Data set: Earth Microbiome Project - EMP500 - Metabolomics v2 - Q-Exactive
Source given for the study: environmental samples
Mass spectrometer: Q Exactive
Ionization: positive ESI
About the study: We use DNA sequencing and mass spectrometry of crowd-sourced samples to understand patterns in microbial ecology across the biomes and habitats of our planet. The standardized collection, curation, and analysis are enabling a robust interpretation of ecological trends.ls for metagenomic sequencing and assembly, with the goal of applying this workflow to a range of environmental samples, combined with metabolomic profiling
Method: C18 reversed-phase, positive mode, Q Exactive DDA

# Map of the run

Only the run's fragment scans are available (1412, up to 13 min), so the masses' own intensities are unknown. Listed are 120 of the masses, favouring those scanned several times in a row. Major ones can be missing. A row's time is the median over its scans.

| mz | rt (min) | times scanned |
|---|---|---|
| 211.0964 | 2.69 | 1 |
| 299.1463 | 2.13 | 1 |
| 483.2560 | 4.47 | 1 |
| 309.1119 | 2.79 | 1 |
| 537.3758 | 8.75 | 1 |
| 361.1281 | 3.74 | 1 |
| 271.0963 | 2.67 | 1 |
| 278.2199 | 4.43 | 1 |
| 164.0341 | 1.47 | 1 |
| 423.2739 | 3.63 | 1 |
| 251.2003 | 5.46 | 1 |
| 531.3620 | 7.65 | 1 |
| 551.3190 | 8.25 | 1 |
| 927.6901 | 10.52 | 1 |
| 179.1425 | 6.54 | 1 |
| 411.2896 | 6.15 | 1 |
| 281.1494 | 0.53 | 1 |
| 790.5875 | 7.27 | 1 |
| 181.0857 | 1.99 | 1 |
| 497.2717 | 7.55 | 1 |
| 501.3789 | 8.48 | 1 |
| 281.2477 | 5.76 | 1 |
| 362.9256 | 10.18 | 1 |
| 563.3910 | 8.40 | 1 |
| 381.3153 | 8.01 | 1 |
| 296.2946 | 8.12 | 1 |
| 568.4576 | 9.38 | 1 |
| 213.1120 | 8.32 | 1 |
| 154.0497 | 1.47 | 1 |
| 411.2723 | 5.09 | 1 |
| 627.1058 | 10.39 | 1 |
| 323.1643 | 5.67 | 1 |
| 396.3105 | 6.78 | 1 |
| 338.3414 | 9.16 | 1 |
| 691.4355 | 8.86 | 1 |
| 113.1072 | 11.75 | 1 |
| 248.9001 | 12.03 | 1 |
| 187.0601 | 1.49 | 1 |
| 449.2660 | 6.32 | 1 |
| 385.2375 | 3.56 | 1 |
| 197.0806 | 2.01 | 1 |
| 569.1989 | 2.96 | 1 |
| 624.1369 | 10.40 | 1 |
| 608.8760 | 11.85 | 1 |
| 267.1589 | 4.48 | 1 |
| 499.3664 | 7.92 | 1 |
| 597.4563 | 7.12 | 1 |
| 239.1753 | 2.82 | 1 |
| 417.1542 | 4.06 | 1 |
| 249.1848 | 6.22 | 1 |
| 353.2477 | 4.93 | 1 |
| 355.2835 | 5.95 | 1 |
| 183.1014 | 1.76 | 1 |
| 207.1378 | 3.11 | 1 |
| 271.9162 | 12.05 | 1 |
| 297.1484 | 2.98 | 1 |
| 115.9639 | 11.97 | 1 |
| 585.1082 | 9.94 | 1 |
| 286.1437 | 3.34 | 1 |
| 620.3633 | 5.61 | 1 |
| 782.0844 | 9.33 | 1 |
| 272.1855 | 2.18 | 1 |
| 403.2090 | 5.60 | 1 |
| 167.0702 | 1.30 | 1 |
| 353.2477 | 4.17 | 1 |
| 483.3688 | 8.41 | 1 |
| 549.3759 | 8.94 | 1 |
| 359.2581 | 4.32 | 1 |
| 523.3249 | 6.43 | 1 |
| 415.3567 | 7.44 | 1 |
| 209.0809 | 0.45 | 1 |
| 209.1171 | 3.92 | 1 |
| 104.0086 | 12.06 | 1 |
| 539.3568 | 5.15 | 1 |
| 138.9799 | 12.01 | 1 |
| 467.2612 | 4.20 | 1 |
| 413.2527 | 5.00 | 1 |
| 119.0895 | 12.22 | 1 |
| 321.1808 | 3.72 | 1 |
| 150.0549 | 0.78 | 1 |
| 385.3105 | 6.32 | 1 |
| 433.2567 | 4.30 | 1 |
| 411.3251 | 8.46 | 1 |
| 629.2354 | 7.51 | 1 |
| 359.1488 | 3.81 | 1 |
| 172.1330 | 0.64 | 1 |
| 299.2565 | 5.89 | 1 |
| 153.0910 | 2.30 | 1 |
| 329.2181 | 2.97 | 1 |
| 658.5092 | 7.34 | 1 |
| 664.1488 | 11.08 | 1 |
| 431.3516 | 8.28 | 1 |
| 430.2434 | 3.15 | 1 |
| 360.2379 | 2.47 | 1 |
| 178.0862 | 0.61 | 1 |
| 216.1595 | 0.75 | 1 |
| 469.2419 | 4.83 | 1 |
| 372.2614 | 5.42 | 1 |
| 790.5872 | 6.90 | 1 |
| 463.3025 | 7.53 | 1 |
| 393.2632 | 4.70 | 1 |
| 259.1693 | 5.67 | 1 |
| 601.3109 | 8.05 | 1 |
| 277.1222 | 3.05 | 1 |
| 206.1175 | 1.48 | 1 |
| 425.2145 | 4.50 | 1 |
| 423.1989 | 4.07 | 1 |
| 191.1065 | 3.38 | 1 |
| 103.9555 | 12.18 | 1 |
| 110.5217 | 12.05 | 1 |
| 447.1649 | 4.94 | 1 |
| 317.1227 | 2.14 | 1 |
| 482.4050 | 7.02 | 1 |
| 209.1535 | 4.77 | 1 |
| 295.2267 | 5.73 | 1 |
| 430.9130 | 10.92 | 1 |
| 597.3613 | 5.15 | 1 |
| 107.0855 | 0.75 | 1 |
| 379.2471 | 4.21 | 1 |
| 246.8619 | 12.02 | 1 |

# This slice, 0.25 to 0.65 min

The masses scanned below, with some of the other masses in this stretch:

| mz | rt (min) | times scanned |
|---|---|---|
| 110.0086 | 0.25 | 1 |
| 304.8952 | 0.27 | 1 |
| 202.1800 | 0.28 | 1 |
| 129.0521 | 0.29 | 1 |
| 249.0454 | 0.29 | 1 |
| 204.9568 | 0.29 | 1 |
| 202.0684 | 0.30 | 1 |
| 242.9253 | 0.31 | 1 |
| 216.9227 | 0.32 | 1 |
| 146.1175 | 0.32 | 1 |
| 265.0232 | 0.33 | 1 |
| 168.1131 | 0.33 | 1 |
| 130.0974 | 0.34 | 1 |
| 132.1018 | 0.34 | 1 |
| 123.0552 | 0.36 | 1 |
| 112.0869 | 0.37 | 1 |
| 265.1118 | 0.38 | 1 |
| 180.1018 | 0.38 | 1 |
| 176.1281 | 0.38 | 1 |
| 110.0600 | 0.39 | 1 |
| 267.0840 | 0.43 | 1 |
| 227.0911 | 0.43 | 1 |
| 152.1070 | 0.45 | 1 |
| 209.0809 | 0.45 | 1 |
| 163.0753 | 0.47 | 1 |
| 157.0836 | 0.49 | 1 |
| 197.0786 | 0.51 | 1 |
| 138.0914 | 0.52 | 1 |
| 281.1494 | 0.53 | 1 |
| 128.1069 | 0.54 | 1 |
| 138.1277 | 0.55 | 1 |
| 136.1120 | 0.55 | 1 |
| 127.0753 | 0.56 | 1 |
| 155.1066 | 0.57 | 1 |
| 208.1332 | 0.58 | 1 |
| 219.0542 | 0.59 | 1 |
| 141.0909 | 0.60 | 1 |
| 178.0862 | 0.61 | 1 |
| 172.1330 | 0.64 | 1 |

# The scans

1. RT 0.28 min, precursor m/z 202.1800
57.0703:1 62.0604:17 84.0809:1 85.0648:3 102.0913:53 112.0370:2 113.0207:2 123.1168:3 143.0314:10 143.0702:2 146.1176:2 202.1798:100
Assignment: [M+H]+, C11H23NO2, CC1(C)CC(O)CC(C)(C)N1CCO, 4-Hydroxy-1-(2-hydroxyethyl)-2,2,6,6-tetramethylpiperidine [level 2].
Fragment ions:
62.0604 C2H8NO+
84.0809 C5H10N+ tetrahydropyridinium (piperidine type)
85.0648 C5H9O+
102.0913 C5H12NO+
123.1168 C9H15+
146.1176 C7H16NO2+
202.1798 C11H24NO2+ precursor

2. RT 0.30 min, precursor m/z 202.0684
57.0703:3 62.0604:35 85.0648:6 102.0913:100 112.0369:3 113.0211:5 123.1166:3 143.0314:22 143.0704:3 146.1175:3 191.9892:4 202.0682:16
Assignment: Putatively 2-amino-3,4,5,6-tetrahydroxyhexanal (C6H13NO5, [M+Na]+): NC(C=O)C(O)C(O)C(O)CO.
Fragment ions:
57.0703 C4H9+
62.0604 C2H8NO+
85.0648 C5H9O+
112.0369 C3H7NNaO2+
113.0211 C3H6NaO3+
143.0314 C4H8NaO4+
202.0682 C6H13NNaO5+ precursor

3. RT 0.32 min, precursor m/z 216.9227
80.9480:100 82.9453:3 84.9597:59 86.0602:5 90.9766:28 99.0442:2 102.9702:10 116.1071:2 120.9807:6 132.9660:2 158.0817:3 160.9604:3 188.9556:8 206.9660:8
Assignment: Reads as inorganic or metal-containing ion.

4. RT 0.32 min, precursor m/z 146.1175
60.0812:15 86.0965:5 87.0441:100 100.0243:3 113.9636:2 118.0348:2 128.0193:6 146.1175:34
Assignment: Ion formula C7H16NO2+; adduct and structure open.
Fragment ions:
60.0812 C3H10N+
86.0965 C5H12N+
87.0441 C4H7O2+
146.1175 C7H16NO2+ precursor

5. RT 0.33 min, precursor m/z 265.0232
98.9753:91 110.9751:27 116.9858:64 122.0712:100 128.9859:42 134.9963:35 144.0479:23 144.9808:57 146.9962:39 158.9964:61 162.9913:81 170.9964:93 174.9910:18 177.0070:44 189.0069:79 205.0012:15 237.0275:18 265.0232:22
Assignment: Likely calcium adduct ion: CaC7H13O8+.

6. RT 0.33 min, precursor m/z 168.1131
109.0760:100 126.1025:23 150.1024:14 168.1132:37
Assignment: Ion C8H14N3O+, likely [M+H]+ of C8H13N3O; structure open.
Chance of each structure for C8H13N3O [M+H]+:
N-[2-(1-methylimidazol-4-yl)ethyl]acetamide, CC(=O)NCCc1cn(C)cn1 (17%)
CC(=O)N(C)CCc1c[nH]cn1 (in silico) (12%)
N-[2-(2-methyl-1H-imidazol-5-yl)ethyl]acetamide, CC(=O)NCCc1cnc(C)[nH]1 (9%)
other (62%)
Fragment ions:
109.0760 C6H9N2+
126.1025 C6H12N3+
150.1024 C8H12N3+
168.1132 C8H14N3O+ precursor

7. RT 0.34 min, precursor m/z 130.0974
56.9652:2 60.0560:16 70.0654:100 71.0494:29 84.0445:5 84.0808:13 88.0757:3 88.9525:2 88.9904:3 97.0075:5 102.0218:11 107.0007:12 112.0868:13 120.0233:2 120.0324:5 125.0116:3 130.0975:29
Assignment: Ion formula C5H12N3O+; adduct and structure open.
Chance of each structure:
4-guanidinobutanal, N=C(N)NCCCC=O as [M+H]+ (15%)
1-(diaminomethylidene)pyrrolidin-1-ium-2-ol, NC(N)=[N+]1CCCC1O as [M+H]+ (4%)
other (81%)
Fragment ions:
70.0654 C4H8N+
71.0494 C4H7O+
84.0445 C4H6NO+
112.0868 C5H10N3+
130.0975 C5H12N3O+ precursor

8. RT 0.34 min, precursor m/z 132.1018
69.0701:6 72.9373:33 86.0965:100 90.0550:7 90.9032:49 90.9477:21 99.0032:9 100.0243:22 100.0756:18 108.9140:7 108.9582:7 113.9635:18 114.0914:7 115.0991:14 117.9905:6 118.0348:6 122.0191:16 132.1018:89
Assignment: Ion C6H14NO2+, likely [M+H]+ of C6H13NO2; structure open.

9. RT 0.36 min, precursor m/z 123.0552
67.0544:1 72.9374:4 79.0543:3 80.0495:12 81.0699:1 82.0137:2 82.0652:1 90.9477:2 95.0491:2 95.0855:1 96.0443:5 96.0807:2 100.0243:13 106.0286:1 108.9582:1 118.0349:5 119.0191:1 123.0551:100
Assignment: Ion formula C6H7N2O+; adduct and structure open. This scan alone may not settle the call.

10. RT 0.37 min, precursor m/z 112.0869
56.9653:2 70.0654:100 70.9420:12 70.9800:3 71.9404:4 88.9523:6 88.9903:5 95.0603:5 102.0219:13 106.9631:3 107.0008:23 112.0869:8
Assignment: Ion formula C5H10N3+; adduct and structure open.
Chance of each structure for C5H9N3 [M+H]+:
2,5-dihydropyrrole-1-carboximidamide, N=C(N)N1CC=CC1 (47%)
pyrrolidin-2-ylcyanamide, N#CNC1CCCN1 (17%)
other (36%)
Fragment ions:
70.0654 C4H8N+
95.0603 C5H7N2+
112.0869 C5H10N3+ precursor

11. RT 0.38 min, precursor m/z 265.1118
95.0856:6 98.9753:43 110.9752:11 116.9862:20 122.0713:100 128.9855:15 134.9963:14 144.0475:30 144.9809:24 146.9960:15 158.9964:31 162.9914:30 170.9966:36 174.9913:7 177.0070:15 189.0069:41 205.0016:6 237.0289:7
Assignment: Ion formula C12H17N4OS+; adduct and structure open. This scan alone may not settle the call. Some main peaks are unassigned, so the spectrum may be mixed.

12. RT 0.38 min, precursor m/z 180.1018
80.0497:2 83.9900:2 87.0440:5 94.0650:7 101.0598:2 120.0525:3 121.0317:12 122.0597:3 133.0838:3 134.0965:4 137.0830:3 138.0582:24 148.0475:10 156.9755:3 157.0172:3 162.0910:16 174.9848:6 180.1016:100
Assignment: Ion C10H14NO2+, likely [M+H]+ of C10H13NO2; structure open.

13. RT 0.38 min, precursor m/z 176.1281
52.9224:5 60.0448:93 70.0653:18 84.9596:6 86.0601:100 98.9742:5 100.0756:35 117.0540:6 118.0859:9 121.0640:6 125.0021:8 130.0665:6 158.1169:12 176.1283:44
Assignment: Ion C8H18NO3+, likely [M+H]+ of C8H17NO3; structure open.
Fragment ions:
60.0448 C2H6NO+
70.0653 C4H8N+
86.0601 C4H8NO+
100.0756 C5H10NO+
117.0540 C5H9O3+
118.0859 C5H12NO2+
158.1169 C8H16NO2+
176.1283 C8H18NO3+ precursor

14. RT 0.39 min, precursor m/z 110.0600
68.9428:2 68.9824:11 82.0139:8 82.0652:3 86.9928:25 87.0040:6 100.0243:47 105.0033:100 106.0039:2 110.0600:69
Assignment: Ion formula C6H8NO+; adduct and structure open. This scan alone may not settle the call. Some main peaks are unassigned, so the spectrum may be mixed.

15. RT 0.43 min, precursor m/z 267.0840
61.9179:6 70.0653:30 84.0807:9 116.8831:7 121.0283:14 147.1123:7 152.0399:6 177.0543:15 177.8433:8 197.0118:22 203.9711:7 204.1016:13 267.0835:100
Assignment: By mass alone: 147.1123 C6H15N2O2+, 84.0807 C5H10N+, 70.0653 C4H8N+. Formula: undetermined. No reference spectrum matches.

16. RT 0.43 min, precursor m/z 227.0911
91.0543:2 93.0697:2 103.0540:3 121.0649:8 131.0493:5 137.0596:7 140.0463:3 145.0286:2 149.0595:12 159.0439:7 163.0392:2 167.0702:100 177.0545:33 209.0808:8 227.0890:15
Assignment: Ion C11H15O5+, likely [M+H]+ of C11H14O5; structure open.
Fragment ions:
121.0649 C8H9O+
131.0493 C9H7O+
137.0596 C8H9O2+
149.0595 C9H9O2+
159.0439 C10H7O2+
167.0702 C9H11O3+
177.0545 C10H9O3+
209.0808 C11H13O4+
227.0890 C11H15O5+ precursor

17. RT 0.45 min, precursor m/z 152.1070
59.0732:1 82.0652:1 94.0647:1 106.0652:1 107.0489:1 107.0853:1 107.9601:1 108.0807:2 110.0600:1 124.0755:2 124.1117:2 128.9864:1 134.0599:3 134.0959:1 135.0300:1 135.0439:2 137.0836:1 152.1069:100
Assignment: Ion formula C9H14NO+; adduct and structure open.
Chance of each structure for C9H13NO [M+H]+:
CC1CC(=O)C2=C1CCCN2 (13%)
CC1CC2=C(NCCC2)C1=O (8%)
2,3,4,5,6,7-hexahydro-cyclopent[b]azepin-8(1H)-one, O=C1CCC2=C1NCCCC2 (6%)
other (73%)
Fragment ions:
82.0652 C5H8N+
94.0647 C6H8N+
106.0652 C7H8N+
107.0489 C7H7O+
107.0853 C8H11+
108.0807 C7H10N+
110.0600 C6H8NO+
124.0755 C7H10NO+
124.1117 C8H14N+
134.0959 C9H12N+
137.0836 C8H11NO+•
152.1069 C9H14NO+ precursor

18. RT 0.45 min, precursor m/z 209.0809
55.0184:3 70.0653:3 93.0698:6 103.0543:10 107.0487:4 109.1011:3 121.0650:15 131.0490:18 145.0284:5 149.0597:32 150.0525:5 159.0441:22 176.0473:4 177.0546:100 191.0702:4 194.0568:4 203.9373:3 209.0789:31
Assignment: Elutes with scan 16, and together they fit one molecule, C11H14O5, as [M+H]+ there and [M+H-H2O]+ here. That would make the ion C11H13O4+.
Fragment ions:
93.0698 C7H9+
103.0543 C8H7+
121.0650 C8H9O+
131.0490 C9H7O+
145.0284 C9H5O2+
149.0597 C9H9O2+
159.0441 C10H7O2+
177.0546 C10H9O3+
209.0789 C11H13O4+ precursor

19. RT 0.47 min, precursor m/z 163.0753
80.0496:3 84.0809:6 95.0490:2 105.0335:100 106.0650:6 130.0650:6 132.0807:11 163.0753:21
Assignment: Ion formula C10H11O2+; adduct and structure open.
Fragment ions:
105.0335 C7H5O+
163.0753 C10H11O2+ precursor

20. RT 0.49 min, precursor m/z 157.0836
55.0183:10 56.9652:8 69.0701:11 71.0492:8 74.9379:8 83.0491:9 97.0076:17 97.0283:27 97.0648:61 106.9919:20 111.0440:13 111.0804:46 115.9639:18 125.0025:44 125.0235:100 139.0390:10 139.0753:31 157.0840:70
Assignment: Tentative composition C6H14NaO3+. This spectrum alone may not be enough to confirm it.

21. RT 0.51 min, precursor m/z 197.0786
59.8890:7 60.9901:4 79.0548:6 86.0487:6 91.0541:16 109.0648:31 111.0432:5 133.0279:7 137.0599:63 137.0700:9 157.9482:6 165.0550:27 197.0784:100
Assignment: Tentative composition C8H14NaO4+.
Chance of each structure for C8H14O4 [M+Na]+:
Suberic acid, O=C(O)CCCCCCC(=O)O (16%)
other (84%)
Fragment ions:
79.0548 C6H7+
91.0541 C7H7+
109.0648 C7H9O+
111.0432 C6H7O2+
137.0599 C8H9O2+
197.0784 C8H14NaO4+ precursor

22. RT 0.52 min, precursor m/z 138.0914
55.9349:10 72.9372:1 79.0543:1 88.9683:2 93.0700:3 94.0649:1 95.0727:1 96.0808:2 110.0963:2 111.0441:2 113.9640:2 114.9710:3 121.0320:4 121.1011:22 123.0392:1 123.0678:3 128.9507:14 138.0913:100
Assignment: Tentative composition C8H12NO+.

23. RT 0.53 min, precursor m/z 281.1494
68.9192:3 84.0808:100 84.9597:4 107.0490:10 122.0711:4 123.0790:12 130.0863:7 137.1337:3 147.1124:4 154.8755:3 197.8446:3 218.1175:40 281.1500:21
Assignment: Ion C14H21N2O4+, likely [M+H]+ of C14H20N2O4; structure open. Class: Carboxylic acids and derivatives.
Chance of each structure for C14H20N2O4 [M+H]+:
NC(CCCCNC(=O)Cc1ccccc1O)C(=O)O (in silico) (17%)
NCCCCC(NC(=O)Cc1ccccc1O)C(=O)O (in silico) (3%)
other (80%)
Fragment ions:
84.0808 C5H10N+
107.0490 C7H7O+
130.0863 C6H12NO2+
147.1124 C6H15N2O2+
218.1175 C13H16NO2+
281.1500 C14H21N2O4+ precursor

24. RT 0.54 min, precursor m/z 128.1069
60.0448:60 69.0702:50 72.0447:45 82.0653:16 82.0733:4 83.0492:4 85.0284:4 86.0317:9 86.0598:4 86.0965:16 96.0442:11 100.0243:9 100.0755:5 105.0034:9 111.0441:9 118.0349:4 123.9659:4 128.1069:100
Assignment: Ion formula C7H14NO+; adduct and structure open.
Fragment ions:
60.0448 C2H6NO+
69.0702 C5H9+
72.0447 C3H6NO+
82.0653 C5H8N+
83.0492 C5H7O+
86.0598 C4H8NO+
86.0965 C5H12N+
100.0755 C5H10NO+
128.1069 C7H14NO+ precursor

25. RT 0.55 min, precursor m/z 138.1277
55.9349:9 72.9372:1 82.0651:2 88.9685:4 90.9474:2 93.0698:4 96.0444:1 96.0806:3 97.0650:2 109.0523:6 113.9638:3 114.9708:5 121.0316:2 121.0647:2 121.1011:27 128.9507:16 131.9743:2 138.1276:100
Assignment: Ion formula C9H16N+; adduct and structure open.

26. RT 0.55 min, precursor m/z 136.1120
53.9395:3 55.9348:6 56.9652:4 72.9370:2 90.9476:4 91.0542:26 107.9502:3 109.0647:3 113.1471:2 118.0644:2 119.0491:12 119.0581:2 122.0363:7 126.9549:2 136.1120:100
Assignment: Ion formula C9H14N+; adduct and structure open.

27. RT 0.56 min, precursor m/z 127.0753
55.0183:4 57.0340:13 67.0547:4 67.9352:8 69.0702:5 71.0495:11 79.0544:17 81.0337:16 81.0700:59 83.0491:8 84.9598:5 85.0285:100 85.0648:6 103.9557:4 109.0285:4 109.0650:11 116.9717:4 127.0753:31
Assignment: Ion C7H11O2+, likely [M+H]+ of C7H10O2; structure open.
Chance of each structure for C7H10O2 [M+H]+:
2-oxohept-3-enal, CCCC=CC(=O)C=O (8%)
5-propylfuran-3-one, CCCC1=CC(=O)CO1 (6%)
2-propylbut-2-enedial, CCCC(C=O)=CC=O (4%)
4-oxohept-2-enal, CCCC(=O)C=CC=O (4%)
other (78%)
Fragment ions:
57.0340 C3H5O+
69.0702 C5H9+
71.0495 C4H7O+
79.0544 C6H7+
81.0337 C5H5O+
81.0700 C6H9+
83.0491 C5H7O+
85.0285 C4H5O2+
85.0648 C5H9O+
109.0650 C7H9O+
127.0753 C7H11O2+ precursor

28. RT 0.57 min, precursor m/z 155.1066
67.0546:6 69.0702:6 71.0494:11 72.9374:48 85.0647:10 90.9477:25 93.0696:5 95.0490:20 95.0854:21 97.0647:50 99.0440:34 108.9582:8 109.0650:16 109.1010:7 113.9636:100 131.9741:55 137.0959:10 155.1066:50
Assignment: Ion C9H15O2+, likely [M+H]+ of C9H14O2; structure open. Some main peaks are unassigned, so the spectrum may be mixed.

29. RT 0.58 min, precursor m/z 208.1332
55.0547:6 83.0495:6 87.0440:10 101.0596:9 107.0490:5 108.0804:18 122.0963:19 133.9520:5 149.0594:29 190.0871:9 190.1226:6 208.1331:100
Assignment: Ion formula C12H18NO2+; adduct and structure open.
Fragment ions:
55.0547 C4H7+
83.0495 C5H7O+
87.0440 C4H7O2+
101.0596 C5H9O2+
107.0490 C7H7O+
108.0804 C7H10N+
122.0963 C8H12N+
149.0594 C9H9O2+
190.1226 C12H16NO+
208.1331 C12H18NO2+ precursor

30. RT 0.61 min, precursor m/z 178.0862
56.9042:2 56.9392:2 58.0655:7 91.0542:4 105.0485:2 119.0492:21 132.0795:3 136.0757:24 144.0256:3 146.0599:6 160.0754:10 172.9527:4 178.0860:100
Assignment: Ion formula C10H12NO2+; adduct and structure open.
Fragment ions:
58.0655 C3H8N+
91.0542 C7H7+
119.0492 C8H7O+
136.0757 C8H10NO+
146.0599 C9H8NO+
160.0754 C10H10NO+
178.0860 C10H12NO2+ precursor

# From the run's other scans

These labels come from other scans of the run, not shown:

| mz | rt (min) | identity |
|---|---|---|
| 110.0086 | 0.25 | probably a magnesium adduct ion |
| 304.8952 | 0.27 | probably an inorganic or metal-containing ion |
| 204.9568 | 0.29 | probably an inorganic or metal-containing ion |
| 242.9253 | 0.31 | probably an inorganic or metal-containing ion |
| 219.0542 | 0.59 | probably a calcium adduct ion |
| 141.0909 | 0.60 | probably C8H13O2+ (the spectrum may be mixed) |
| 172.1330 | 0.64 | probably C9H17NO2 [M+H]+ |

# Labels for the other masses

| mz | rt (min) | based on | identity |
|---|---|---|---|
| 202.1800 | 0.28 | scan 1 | putatively 4-Hydroxy-1-(2-hydroxyethyl)-2,2,6,6-tetramethylpiperidine, C11H23NO2 [M+H]+, usually a lab contaminant |
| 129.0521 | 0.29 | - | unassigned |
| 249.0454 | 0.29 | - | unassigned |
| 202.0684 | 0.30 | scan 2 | putatively 2-amino-3,4,5,6-tetrahydroxyhexanal, C6H13NO5 [M+Na]+ |
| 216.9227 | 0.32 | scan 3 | probably an inorganic or metal-containing ion |
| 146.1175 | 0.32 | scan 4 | C7H16NO2+ |
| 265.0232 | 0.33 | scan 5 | probably a calcium adduct ion |
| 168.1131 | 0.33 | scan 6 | probably C8H13N3O [M+H]+ |
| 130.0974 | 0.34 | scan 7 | C5H12N3O+ |
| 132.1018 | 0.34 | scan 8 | probably C6H13NO2 [M+H]+ |
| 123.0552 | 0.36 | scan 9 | probably C6H7N2O+ |
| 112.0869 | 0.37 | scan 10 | C5H10N3+ |
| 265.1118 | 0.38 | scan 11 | probably C12H17N4OS+ (the spectrum may be mixed) |
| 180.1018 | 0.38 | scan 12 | probably C10H13NO2 [M+H]+ |
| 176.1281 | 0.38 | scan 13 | probably C8H17NO3 [M+H]+ |
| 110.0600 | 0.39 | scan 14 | probably C6H8NO+ (the spectrum may be mixed) |
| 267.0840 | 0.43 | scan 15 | unassigned |
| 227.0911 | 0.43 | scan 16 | probably C11H14O5 [M+H]+ |
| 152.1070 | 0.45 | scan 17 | C9H14NO+ |
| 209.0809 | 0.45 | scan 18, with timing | probably [M+H-H2O]+ of the molecule that gives 227.0911 (C11H14O5) |
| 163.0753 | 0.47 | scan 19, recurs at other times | C10H11O2+ (perhaps background, or a peak's tail) |
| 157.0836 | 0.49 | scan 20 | tentatively C6H14NaO3+ |
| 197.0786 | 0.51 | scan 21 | tentatively C8H14NaO4+ |
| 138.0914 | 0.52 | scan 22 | tentatively C8H12NO+ |
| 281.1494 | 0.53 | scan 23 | probably C14H20N2O4 [M+H]+ |
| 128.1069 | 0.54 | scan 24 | C7H14NO+ |
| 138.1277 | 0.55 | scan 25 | probably C9H16N+ |
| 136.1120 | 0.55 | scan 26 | probably C9H14N+ |
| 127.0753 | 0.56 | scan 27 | probably C7H10O2 [M+H]+ |
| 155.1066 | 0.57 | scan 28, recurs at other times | probably C9H14O2 [M+H]+ (the spectrum may be mixed) (perhaps background, or a peak's tail) |
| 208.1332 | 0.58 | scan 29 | C12H18NO2+ |
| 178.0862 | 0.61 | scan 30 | C10H12NO2+ |

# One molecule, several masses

- At 0.43 min, 2 masses probably come from one molecule, C11H14O5: 227.0911 [M+H]+ and 209.0809 [M+H-H2O]+.